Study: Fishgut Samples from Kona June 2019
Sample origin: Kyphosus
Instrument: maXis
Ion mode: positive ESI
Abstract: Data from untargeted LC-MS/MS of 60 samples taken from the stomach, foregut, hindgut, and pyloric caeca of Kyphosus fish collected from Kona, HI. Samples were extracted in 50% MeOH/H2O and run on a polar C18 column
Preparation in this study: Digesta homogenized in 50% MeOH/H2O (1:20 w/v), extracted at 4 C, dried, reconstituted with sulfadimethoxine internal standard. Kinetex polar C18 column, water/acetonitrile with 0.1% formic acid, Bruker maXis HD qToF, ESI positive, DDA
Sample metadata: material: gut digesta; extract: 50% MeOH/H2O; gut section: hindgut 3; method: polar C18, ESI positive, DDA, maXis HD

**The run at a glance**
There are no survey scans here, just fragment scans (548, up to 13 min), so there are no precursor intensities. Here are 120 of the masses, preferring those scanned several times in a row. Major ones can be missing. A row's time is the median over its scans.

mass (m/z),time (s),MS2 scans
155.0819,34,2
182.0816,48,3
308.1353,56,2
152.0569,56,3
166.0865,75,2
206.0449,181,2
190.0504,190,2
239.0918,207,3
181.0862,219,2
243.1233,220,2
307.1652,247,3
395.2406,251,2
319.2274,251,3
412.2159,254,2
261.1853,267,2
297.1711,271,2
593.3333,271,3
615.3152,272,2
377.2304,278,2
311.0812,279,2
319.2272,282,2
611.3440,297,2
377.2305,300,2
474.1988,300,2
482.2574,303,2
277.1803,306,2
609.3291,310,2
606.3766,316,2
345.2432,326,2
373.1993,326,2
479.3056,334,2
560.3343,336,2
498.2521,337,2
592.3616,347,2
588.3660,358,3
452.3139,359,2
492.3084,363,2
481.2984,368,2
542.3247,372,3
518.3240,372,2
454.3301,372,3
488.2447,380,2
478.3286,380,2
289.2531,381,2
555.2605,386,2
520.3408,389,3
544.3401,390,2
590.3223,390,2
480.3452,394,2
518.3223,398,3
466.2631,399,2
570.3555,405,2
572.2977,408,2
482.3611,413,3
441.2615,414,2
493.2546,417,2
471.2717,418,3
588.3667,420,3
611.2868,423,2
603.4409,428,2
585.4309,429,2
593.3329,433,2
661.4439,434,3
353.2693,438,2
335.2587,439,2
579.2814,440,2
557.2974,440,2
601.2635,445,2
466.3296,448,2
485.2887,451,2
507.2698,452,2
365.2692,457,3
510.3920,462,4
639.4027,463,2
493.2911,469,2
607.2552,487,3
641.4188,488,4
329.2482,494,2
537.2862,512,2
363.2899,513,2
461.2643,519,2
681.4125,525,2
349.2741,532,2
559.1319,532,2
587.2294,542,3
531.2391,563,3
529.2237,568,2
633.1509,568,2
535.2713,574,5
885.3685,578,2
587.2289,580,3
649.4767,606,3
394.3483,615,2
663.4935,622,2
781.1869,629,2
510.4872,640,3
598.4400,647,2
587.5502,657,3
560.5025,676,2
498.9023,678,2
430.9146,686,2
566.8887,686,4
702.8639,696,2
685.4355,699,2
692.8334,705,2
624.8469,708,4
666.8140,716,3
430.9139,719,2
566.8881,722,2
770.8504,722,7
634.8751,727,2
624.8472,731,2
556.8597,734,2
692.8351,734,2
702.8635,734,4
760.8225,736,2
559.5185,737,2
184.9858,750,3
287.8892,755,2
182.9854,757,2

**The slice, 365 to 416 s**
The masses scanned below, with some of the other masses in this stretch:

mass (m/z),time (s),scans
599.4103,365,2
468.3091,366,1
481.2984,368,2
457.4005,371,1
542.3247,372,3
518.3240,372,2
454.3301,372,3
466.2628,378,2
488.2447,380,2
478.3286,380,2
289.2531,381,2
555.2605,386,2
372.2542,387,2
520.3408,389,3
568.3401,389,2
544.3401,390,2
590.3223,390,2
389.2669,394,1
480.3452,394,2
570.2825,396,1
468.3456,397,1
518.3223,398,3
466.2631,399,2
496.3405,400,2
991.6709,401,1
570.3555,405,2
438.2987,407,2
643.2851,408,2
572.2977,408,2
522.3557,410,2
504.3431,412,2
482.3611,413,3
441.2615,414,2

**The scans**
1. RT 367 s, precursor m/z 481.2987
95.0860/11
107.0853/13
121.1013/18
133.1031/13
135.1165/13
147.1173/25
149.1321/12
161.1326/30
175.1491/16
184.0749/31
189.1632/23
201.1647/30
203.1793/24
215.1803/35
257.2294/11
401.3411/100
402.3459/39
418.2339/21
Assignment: Precursor loses SO3 to 401.3411. By mass alone: 161.1326 C12H17+, 149.1321 C11H17+, 147.1173 C11H15+, 135.1165 C10H15+, 121.1013 C9H13+, 107.0853 C8H11+, 95.0860 C7H11+.

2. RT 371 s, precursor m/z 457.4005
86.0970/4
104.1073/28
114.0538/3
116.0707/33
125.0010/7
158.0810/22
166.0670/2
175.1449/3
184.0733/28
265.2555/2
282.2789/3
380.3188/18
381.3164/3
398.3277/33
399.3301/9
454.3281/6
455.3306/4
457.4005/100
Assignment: Precursor loses C3H9N to 398.3277. By mass alone: 116.0707 C5H10NO2+, 104.1073 C5H14NO+, 86.0970 C5H12N+.

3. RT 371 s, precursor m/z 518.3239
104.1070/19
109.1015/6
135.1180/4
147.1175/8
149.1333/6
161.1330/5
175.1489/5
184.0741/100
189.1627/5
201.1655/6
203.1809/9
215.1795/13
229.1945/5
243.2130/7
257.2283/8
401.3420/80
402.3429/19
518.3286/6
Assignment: Level 3: LPC 18:3 | C26H48NO7P | [M+H]+.
Peak assignments: 104.1070 C5H14NO+; 109.1015 C8H13+; 147.1175 C11H15+; 149.1333 C11H17+; 161.1330 C12H17+; 175.1489 C13H19+; 184.0741 C5H15NO4P+; 215.1795 C16H23+; 229.1945 C17H25+; 518.3286 precursor

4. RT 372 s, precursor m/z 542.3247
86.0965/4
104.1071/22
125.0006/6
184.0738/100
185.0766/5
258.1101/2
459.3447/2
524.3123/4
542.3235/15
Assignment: [M+H]+ of LPC 20:5, C28H48NO7P (rule-based lipid annotation).
Peak assignments: 104.1071 C5H14NO+; 125.0006 C2H6O4P+; 184.0738 C5H15NO4P+; 542.3235 precursor

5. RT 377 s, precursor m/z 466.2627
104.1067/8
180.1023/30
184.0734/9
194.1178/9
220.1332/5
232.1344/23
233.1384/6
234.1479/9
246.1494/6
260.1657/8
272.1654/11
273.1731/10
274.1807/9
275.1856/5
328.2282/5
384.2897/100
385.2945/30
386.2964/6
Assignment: Ranked ion formulas (unconfirmed): C25H40NO5S+, score 0.69. If C25H40NO5S+: assigned product ions: 384.2897 C25H38NO2+, 328.2282 C21H30NO2+, 275.1856 C14H27O5+, 274.1807 C17H24NO2+, 272.1654 C17H22NO2+, 260.1657 C16H22NO2+, 246.1494 C15H20NO2+, 232.1344 C14H18NO2+, 220.1332 C13H18NO2+, 194.1178 C11H16NO2+, 180.1023 C10H14NO2+, 104.1067 C5H14NO+.

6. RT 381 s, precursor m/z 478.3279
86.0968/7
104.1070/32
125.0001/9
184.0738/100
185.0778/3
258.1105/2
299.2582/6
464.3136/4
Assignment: Composition C24H49NO6P+; not identified further. Estimated probability 1.00. Likely class: Glycerophospholipids.
Peak assignments: 86.0968 C5H12N+; 104.1070 C5H14NO+; 125.0001 C2H6O4P+; 184.0738 C5H15NO4P+; 299.2582 C18H35O3+

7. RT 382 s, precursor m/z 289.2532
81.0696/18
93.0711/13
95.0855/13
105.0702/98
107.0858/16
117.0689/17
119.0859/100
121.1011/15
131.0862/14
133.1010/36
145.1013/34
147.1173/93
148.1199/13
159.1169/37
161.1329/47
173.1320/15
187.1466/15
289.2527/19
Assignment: Composition C20H33O+; not identified further. Estimated probability 1.00. Likely class: Prenol lipids.
Possible structures for C20H32O [M+H]+ (probability): Ethylestrenol, CCC1(O)CCC2C3CCC4=CCCCC4C3CCC21C: 0.11; not listed: 0.89
Peak assignments: 81.0696 C6H9+; 95.0855 C7H11+; 105.0702 C8H9+; 107.0858 C8H11+; 119.0859 C9H11+; 121.1011 C9H13+; 131.0862 C10H11+; 133.1010 C10H13+; 145.1013 C11H13+; 147.1173 C11H15+; 159.1169 C12H15+; 161.1329 C12H17+; 173.1320 C13H17+; 289.2527 precursor

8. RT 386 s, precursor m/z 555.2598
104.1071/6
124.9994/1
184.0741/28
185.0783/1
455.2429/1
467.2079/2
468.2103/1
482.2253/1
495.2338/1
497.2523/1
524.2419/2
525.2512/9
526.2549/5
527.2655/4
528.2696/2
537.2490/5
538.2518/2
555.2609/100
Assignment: Precursor loses H2O to 537.2490, CO to 527.2655. By mass alone: 104.1071 C5H14NO+.

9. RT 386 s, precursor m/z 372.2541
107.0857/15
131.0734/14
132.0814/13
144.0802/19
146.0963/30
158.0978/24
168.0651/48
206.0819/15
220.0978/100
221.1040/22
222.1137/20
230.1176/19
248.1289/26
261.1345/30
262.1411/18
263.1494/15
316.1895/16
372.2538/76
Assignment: Ranked ion formulas (unconfirmed): C23H34NO3+, score 0.66. The first would be C23H33NO3 as [M+H]+. If C23H34NO3+: fragments: 248.1289 C14H18NO3+, 230.1176 C14H16NO2+, 222.1137 C12H16NO3+, 220.0978 C12H14NO3+, 206.0819 C11H12NO3+, 168.0651 C8H10NO3+, 146.0963 C10H12N+, 144.0802 C10H10N+, 132.0814 C9H10N+, 107.0857 C8H11+.

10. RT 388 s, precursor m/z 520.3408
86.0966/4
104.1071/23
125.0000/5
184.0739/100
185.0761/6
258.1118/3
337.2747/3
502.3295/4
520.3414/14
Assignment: [M+H]+ of LPC 18:2, C26H50NO7P (rule-based lipid annotation).
Peak assignments: 104.1071 C5H14NO+; 125.0000 C2H6O4P+; 184.0739 C5H15NO4P+; 502.3295 C26H49NO6P+ loss of H2O; 520.3414 precursor

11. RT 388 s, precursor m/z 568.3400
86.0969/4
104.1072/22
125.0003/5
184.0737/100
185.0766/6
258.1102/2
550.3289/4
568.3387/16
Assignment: Fragments are those of a lysophosphatidylcholine. Mass fits LPC 22:6, C30H50NO7P, as [M+H]+.
Peak assignments: 104.1072 C5H14NO+; 125.0003 C2H6O4P+; 184.0737 C5H15NO4P+; 550.3289 C30H49NO6P+ loss of H2O; 568.3387 precursor

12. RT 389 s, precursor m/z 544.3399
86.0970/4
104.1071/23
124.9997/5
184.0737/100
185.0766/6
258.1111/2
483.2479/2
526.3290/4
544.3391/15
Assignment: Lipid: LPC 20:4 (C28H50NO7P, [M+H]+).
Peak assignments: 86.0970 C5H12N+; 104.1071 C5H14NO+; 124.9997 C2H6O4P+; 184.0737 C5H15NO4P+; 526.3290 C28H49NO6P+ loss of H2O; 544.3391 precursor

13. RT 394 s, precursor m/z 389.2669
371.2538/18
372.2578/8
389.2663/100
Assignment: Composition C22H38NaO4+; not identified further. A better scan would help confirm this.

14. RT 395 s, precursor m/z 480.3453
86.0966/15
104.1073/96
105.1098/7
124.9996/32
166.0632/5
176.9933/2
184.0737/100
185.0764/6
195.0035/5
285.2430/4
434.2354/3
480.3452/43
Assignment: Ion C24H51NO6P+, likely [M+H]+ of C24H50NO6P; structure open. Estimated probability 0.97. Likely class: Glycerophospholipids.
Peak assignments: 86.0966 C5H12N+; 104.1073 C5H14NO+; 124.9996 C2H6O4P+; 166.0632 C5H13NO3P+; 184.0737 C5H15NO4P+; 480.3452 precursor

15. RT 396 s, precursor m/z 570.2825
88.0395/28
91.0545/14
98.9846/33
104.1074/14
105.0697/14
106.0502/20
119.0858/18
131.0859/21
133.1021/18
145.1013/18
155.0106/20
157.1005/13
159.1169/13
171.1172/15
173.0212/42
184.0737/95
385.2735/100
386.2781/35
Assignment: Probably LPS 22:6, C28H44NO9P, as [M+H]+. Estimated probability 0.81.
Peak assignments: 88.0395 C3H6NO2+; 91.0545 C7H7+; 98.9846 H4O4P+; 104.1074 C5H14NO+; 105.0697 C8H9+; 106.0502 C3H8NO3+; 119.0858 C9H11+; 131.0859 C10H11+; 133.1021 C10H13+; 145.1013 C11H13+; 155.0106 C3H8O5P+; 157.1005 C12H13+; 159.1169 C12H15+; 171.1172 C13H15+; 173.0212 C3H10O6P+; 184.0737 C5H15NO4P+; 385.2735 C25H37O3+

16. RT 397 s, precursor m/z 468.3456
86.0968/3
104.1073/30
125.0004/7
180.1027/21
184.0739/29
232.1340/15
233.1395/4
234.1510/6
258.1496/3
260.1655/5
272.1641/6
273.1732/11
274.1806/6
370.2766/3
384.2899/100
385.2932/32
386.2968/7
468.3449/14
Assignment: Composition C23H51NO6P+; not identified further. A better scan would help confirm this.

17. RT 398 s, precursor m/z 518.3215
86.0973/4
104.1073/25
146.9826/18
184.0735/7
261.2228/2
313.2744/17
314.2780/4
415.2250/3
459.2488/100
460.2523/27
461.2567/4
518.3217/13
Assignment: [M+Na]+ of C24H50NO7P. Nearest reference: LPC 16:0; the fit is partial. Class: lysophosphatidylcholine.
Peak assignments: 86.0973 C5H12N+; 104.1073 C5H14NO+; 146.9826 C2H5NaO4P+; 313.2744 C19H37O3+; 459.2488 C21H41NaO7P+ loss of C3H9N; 518.3217 precursor

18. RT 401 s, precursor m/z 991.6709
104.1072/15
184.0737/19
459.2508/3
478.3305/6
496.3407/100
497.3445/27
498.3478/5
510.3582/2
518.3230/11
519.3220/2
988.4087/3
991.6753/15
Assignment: Elutes with scan 17, and together they fit one molecule, C24H50NO7P, as [M+Na]+ there and [2M+H]+ here. That would make the ion C48H101N2O14P2+.
Peak assignments: 104.1072 C5H14NO+; 184.0737 C5H15NO4P+; 496.3407 C24H51NO7P+; 991.6753 precursor

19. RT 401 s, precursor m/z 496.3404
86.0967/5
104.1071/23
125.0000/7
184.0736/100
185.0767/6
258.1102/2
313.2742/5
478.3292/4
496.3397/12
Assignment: Appears at about the same time as scan 17, and together they fit one molecule, C24H50NO7P, as [M+Na]+ there and [M+H]+ here. LPC 16:0, C24H50NO7P, [M+H]+; lysophosphatidylcholine by its class-specific fragments.
Peak assignments: 86.0967 C5H12N+; 104.1071 C5H14NO+; 125.0000 C2H6O4P+; 184.0736 C5H15NO4P+; 313.2742 C19H37O3+; 478.3292 C24H49NO6P+ loss of H2O; 496.3397 precursor

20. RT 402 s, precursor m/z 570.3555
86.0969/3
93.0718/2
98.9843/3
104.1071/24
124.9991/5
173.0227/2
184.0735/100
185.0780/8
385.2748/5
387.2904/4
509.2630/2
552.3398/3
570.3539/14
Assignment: LPC 22:5, C30H52NO7P, [M+H]+; lysophosphatidylcholine by its class-specific fragments.
Peak assignments: 104.1071 C5H14NO+; 124.9991 C2H6O4P+; 184.0735 C5H15NO4P+; 385.2748 C25H37O3+; 570.3539 precursor

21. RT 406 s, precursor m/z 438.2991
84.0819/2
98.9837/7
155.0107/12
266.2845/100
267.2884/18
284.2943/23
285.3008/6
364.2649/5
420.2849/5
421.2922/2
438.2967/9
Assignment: Ion C21H45NO6P+, likely [M+H]+ of C21H44NO6P; structure open. Estimated probability 0.98. Likely class: Glycerophospholipids.
Peak assignments: 98.9837 H4O4P+; 155.0107 C3H8O5P+; 266.2845 C18H36N+; 284.2943 C18H38NO+; 438.2967 precursor

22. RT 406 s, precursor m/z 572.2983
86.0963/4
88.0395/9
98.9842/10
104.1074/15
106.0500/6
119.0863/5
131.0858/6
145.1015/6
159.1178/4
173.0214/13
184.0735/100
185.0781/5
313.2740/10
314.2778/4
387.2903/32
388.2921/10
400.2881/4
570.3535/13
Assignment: A weak lead: LPS 22:5, C28H46NO9P, [M+H]+. Estimated probability 0.54.
Peak assignments: 86.0963 C5H12N+; 88.0395 C3H6NO2+; 98.9842 H4O4P+; 104.1074 C5H14NO+; 106.0500 C3H8NO3+; 119.0863 C9H11+; 131.0858 C10H11+; 145.1015 C11H13+; 159.1178 C12H15+; 173.0214 C3H10O6P+; 184.0735 C5H15NO4P+; 313.2740 C19H37O3+; 387.2903 C25H39O3+

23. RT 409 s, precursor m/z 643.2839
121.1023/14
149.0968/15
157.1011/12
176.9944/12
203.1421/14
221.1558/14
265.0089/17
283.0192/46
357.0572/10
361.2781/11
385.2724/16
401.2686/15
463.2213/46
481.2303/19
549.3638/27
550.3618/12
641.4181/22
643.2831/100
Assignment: Precursor loses C6H10O5 to 481.2303, C6H12O6 to 463.2213. By mass alone: 157.1011 C12H13+, 149.0968 C10H13O+.

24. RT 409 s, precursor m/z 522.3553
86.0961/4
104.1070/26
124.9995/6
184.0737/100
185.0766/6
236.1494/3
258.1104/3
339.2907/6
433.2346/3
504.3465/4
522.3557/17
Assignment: Fragments are those of a lysophosphatidylcholine. Mass fits LPC 18:1, C26H52NO7P, as [M+H]+.
Peak assignments: 86.0961 C5H12N+; 104.1070 C5H14NO+; 124.9995 C2H6O4P+; 184.0737 C5H15NO4P+; 339.2907 C21H39O3+; 504.3465 C26H51NO6P+ loss of H2O; 522.3557 precursor

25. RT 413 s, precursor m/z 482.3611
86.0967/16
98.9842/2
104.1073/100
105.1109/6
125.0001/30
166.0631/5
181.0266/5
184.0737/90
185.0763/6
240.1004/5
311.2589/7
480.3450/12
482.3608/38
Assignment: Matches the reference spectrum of LPC O-16:0: C24H52NO6P, ion [M+H]+. The spectrum gives chain length, not branching or attachment site. Belongs to ether lysophosphatidylcholine.
Peak assignments: 86.0967 C5H12N+; 98.9842 H4O4P+; 104.1073 C5H14NO+; 125.0001 C2H6O4P+; 166.0631 C5H13NO3P+; 184.0737 C5H15NO4P+; 482.3608 precursor

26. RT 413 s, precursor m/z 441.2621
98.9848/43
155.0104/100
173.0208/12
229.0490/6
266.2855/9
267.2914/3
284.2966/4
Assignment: A weak lead: LPG O-14:1, C20H41O8P, [M+H]+. Estimated probability 0.55.
Peak assignments: 98.9848 H4O4P+; 155.0104 C3H8O5P+; 173.0208 C3H10O6P+

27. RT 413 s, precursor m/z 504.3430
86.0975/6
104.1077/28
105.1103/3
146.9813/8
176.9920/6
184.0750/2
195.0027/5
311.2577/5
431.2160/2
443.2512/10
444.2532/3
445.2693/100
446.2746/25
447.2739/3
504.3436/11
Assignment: Elutes with scan 25, and the two masses fit one molecule, C24H52NO6P, as [M+H]+ there and [M+Na]+ here. A weak lead: LPC O-16:0, C24H52NO6P, [M+Na]+. Estimated probability 0.62.
Peak assignments: 86.0975 C5H12N+; 104.1077 C5H14NO+; 146.9813 C2H5NaO4P+; 176.9920 C3H7NaO5P+; 195.0027 C3H9NaO6P+; 311.2577 C19H35O3+; 445.2693 C21H43NaO6P+ loss of C3H9N; 504.3436 precursor

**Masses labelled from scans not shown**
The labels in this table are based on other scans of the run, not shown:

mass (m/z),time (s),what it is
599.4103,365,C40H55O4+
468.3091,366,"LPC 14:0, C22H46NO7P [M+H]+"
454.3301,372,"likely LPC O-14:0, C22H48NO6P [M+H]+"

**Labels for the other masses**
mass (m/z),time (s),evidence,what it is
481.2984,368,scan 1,unassigned
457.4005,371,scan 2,unassigned
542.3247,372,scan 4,"LPC 20:5, C28H48NO7P [M+H]+"
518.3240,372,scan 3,"LPC 18:3, C26H48NO7P [M+H]+"
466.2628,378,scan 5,unassigned
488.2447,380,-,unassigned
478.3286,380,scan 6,C24H49NO6P+
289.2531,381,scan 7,C20H33O+
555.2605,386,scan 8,unassigned
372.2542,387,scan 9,unassigned
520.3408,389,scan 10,"LPC 18:2, C26H50NO7P [M+H]+"
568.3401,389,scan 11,"LPC 22:6, C30H50NO7P [M+H]+"
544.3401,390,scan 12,"LPC 20:4, C28H50NO7P [M+H]+"
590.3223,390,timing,probably [M+Na]+ of the molecule that gives 568.3401 (LPC 22:6)
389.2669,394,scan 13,probably C22H38NaO4+
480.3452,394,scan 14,probably C24H50NO6P [M+H]+
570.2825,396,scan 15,"likely LPS 22:6, C28H44NO9P [M+H]+"
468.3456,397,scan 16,probably C23H51NO6P+
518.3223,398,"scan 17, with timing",probably [M+Na]+ of the molecule that gives 496.3405 (LPC 16:0)
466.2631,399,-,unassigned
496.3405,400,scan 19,"LPC 16:0, C24H50NO7P [M+H]+"
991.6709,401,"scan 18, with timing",probably [2M+H]+ of the molecule that gives 496.3405 (LPC 16:0)
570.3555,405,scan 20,"LPC 22:5, C30H52NO7P [M+H]+"
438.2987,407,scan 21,probably C21H44NO6P [M+H]+
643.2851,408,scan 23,unassigned
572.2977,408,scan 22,"tentatively LPS 22:5, C28H46NO9P [M+H]+"
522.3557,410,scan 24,"LPC 18:1, C26H52NO7P [M+H]+"
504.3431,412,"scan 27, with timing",probably [M+Na]+ of the molecule that gives 482.3611 (putatively LPC O-16:0)
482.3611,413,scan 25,"putatively LPC O-16:0, C24H52NO6P [M+H]+"
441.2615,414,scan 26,"tentatively LPG O-14:1, C20H41O8P [M+H]+"

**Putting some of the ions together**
- At 389 s, 2 masses probably come from one molecule, LPC 22:6 (C30H50NO7P): 568.3401 [M+H]+ and 590.3223 [M+Na]+.
- At 400 s, 3 masses probably come from one molecule, LPC 16:0 (C24H50NO7P): 496.3405 [M+H]+, 518.3223 [M+Na]+ and 991.6709 [2M+H]+.
- At 413 s, 2 masses probably come from one molecule, putatively LPC O-16:0 (C24H52NO6P): 482.3611 [M+H]+ and 504.3431 [M+Na]+.